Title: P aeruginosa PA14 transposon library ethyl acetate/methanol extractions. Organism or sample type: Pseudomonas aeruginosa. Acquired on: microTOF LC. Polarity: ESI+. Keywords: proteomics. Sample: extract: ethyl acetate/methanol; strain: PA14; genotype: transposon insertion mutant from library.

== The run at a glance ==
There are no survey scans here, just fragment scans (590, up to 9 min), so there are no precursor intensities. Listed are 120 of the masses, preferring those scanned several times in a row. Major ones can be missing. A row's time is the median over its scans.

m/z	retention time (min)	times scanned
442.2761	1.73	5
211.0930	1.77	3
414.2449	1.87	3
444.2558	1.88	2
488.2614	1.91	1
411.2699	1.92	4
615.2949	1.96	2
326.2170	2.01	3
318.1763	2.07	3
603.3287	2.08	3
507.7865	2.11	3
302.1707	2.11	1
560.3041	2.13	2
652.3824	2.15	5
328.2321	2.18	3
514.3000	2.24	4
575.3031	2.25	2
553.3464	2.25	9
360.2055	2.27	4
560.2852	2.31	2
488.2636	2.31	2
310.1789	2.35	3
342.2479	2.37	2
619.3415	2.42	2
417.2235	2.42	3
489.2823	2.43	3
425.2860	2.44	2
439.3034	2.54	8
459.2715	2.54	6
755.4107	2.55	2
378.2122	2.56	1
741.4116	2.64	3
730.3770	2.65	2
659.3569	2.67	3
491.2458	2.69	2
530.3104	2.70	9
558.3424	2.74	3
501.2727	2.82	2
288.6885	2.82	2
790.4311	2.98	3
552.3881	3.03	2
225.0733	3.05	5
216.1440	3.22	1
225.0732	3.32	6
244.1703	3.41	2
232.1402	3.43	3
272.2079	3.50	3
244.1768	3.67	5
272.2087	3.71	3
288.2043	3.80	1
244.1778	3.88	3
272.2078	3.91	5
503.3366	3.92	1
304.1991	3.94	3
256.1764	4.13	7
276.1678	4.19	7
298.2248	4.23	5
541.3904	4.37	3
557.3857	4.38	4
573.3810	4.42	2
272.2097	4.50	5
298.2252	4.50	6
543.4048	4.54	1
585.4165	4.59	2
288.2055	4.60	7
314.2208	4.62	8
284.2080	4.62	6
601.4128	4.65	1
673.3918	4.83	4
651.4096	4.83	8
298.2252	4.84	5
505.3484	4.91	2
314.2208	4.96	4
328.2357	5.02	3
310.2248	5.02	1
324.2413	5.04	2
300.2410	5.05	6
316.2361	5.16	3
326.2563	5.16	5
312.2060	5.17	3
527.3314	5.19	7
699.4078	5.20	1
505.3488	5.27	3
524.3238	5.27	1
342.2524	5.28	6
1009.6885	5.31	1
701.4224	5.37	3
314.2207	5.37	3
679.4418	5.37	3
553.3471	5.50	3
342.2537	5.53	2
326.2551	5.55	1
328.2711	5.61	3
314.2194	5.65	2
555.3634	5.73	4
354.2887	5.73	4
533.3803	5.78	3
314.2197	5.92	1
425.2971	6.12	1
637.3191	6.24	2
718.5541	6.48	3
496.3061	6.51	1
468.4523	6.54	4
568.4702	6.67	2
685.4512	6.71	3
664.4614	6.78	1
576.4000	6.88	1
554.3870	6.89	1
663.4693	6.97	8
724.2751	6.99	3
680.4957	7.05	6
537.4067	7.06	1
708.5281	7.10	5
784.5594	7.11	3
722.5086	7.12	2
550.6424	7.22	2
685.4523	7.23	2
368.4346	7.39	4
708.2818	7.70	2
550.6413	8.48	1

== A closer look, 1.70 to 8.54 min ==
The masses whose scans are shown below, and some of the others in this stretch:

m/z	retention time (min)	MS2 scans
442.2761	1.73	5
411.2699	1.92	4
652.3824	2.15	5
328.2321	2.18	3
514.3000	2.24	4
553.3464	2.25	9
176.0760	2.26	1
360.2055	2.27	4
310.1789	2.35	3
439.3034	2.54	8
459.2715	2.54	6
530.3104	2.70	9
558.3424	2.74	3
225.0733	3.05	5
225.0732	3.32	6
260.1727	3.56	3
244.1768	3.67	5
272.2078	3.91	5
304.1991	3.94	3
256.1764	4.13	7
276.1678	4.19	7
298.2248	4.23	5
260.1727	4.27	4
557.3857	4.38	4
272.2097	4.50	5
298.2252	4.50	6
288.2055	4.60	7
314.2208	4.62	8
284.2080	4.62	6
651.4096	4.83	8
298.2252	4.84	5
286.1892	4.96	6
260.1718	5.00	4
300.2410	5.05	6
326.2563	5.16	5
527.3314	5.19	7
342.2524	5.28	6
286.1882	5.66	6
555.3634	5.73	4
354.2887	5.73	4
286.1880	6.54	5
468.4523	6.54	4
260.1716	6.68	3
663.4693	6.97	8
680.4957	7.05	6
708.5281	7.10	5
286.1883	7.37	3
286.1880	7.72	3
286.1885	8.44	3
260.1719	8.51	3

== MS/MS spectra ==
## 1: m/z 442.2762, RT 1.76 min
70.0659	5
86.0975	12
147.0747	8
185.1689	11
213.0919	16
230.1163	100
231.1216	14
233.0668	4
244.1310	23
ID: Tentative composition C25H36N3O4+. The call may need more than this one scan. Confidence 0.63.
Annotated peaks:
  m/z 230.1163 C14H16NO2+
  m/z 213.0919 C14H13O2+
  m/z 147.0747 C5H11N2O3+
  m/z 86.0975 C5H12N+
  m/z 70.0659 C4H8N+

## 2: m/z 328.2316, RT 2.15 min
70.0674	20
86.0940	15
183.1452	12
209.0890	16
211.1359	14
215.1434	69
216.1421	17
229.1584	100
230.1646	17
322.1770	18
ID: Tentative composition C14H34NO7+. The call may need more than this one scan. Much of the strong signal is not assigned to this ion.

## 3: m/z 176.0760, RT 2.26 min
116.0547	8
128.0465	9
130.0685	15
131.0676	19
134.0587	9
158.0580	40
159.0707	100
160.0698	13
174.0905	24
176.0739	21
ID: Probably not a sample metabolite as such: calcium adduct ion, CaC9H14N+. Confidence 0.69.

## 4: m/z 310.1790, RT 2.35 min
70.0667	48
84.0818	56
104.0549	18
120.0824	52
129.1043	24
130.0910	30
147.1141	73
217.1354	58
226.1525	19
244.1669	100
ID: Tentative composition C15H24N3O4+. The call may need more than this one scan. Confidence 0.70.
Ranked candidates for C15H23N3O4 [M+H]+:
  Pro-Pro-Pro, O=C(O)C1CCCN1C(=O)C1CCCN1C(=O)C1CCCN1: 0.41
  not listed: 0.59
Annotated peaks:
  m/z 244.1669 C11H22N3O3+ (loss of C4H2O)
  m/z 226.1525 C11H20N3O2+ (loss of C4H4O2)
  m/z 217.1354 C13H17N2O+ (loss of C2H7NO3)
  m/z 147.1141 C6H15N2O2+
  m/z 120.0824 C8H10N+
  m/z 84.0818 C5H10N+
  m/z 70.0667 C4H8N+

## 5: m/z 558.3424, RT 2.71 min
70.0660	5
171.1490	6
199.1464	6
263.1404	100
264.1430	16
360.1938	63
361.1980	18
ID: Tentative composition C28H44N7O5+. This ion alone may not settle the call. Confidence 0.89.
Annotated peaks:
  m/z 360.1938 C19H26N3O4+
  m/z 171.1490 C9H19N2O+
  m/z 70.0660 C4H8N+

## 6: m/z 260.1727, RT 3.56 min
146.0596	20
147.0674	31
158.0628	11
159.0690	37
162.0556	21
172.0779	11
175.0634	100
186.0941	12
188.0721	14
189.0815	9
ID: Probably not a sample metabolite as such: calcium adduct ion, CaC15H26N+. Confidence 0.70.

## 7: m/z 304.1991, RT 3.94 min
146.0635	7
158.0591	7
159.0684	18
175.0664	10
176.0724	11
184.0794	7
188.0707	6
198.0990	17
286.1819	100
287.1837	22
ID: Probably not a sample metabolite as such: calcium adduct ion, CaC17H30NO+. Confidence 0.57.

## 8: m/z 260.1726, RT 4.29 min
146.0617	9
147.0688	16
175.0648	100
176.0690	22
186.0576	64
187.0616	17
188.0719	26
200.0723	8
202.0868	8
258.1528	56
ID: Probably not a sample metabolite as such: calcium adduct ion, CaC15H26N+. This scan alone may not settle the call. Confidence 0.62.

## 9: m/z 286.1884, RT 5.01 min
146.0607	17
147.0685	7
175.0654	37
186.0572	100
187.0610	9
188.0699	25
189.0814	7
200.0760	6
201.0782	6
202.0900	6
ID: Probably not a sample metabolite as such: calcium adduct ion, CaC15H29NNa+. Confidence 0.79.

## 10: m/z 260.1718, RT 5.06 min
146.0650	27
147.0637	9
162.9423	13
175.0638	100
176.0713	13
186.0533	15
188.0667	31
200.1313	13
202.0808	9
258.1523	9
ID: Probably not a sample metabolite as such: calcium adduct ion, CaC15H26N+. This scan alone may not settle the call. Confidence 0.66.

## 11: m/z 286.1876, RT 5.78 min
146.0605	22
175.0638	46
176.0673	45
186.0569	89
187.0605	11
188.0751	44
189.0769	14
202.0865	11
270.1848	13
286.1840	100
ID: Probably not a sample metabolite as such: calcium adduct ion, CaC17H28N+. This scan alone may not settle the call. Confidence 0.61.

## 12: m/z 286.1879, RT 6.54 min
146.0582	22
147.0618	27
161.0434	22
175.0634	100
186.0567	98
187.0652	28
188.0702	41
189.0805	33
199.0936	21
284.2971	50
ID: Probably not a sample metabolite as such: calcium adduct ion, CaC17H28N+. This scan alone may not settle the call. Confidence 0.62.

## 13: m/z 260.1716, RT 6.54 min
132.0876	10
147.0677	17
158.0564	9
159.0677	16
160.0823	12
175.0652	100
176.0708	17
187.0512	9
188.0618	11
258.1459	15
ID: Probably not a sample metabolite as such: calcium adduct ion, CaC15H26N+. This scan alone may not settle the call. Confidence 0.68.

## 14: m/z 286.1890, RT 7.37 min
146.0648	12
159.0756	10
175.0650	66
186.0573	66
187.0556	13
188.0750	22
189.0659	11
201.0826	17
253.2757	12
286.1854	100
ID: Probably not a sample metabolite as such: calcium adduct ion, CaC15H29NNa+. Confidence 0.79.

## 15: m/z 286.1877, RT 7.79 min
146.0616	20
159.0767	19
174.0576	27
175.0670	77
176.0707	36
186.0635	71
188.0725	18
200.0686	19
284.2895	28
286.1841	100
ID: Probably not a sample metabolite as such: calcium adduct ion, CaC17H28N+. This scan alone may not settle the call. Confidence 0.61.

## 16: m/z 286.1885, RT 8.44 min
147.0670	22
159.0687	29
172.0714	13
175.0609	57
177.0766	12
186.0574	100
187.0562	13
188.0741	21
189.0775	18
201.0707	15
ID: Probably not a sample metabolite as such: calcium adduct ion, CaC17H28N+. This scan alone may not settle the call. Confidence 0.80.

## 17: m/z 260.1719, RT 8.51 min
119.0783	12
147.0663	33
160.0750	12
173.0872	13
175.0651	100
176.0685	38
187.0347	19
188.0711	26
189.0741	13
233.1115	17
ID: Probably not a sample metabolite as such: calcium adduct ion, CaC15H26N+. This scan alone may not settle the call. Confidence 0.67.

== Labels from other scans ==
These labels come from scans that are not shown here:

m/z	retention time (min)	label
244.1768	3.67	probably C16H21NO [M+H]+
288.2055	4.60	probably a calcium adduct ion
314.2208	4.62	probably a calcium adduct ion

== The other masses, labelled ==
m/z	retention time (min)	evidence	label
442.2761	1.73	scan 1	tentatively C25H36N3O4+
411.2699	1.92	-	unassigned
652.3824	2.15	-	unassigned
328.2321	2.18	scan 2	tentatively C14H34NO7+ (the spectrum may be mixed)
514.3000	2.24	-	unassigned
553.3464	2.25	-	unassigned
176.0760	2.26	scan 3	probably a calcium adduct ion
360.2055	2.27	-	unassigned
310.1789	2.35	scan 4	tentatively C15H24N3O4+
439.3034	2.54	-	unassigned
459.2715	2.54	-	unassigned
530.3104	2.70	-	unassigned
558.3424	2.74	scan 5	tentatively C28H44N7O5+
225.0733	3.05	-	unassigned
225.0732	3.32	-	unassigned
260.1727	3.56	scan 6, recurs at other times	probably a calcium adduct ion (perhaps background, or a peak's tail)
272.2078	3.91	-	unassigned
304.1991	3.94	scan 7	probably a calcium adduct ion
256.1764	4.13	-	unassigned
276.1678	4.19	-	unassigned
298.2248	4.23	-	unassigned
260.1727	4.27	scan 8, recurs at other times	probably a calcium adduct ion (perhaps background, or a peak's tail)
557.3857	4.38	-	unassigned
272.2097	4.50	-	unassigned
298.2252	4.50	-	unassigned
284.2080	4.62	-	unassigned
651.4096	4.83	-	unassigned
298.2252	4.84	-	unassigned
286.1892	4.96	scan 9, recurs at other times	probably a calcium adduct ion (perhaps background, or a peak's tail)
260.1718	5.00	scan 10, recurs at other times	probably a calcium adduct ion (perhaps background, or a peak's tail)
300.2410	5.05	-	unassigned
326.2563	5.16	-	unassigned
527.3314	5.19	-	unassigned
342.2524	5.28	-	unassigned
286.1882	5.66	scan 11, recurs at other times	probably a calcium adduct ion (perhaps background, or a peak's tail)
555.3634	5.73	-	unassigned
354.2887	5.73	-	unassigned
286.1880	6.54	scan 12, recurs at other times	probably a calcium adduct ion (perhaps background, or a peak's tail)
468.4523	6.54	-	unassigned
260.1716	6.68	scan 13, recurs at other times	probably a calcium adduct ion (perhaps background, or a peak's tail)
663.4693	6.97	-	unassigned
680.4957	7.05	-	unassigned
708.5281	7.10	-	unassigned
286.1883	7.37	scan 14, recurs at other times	probably a calcium adduct ion (perhaps background, or a peak's tail)
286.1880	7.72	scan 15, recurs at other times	probably a calcium adduct ion (perhaps background, or a peak's tail)
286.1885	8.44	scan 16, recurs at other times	probably a calcium adduct ion (perhaps background, or a peak's tail)
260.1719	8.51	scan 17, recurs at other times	probably a calcium adduct ion (perhaps background, or a peak's tail)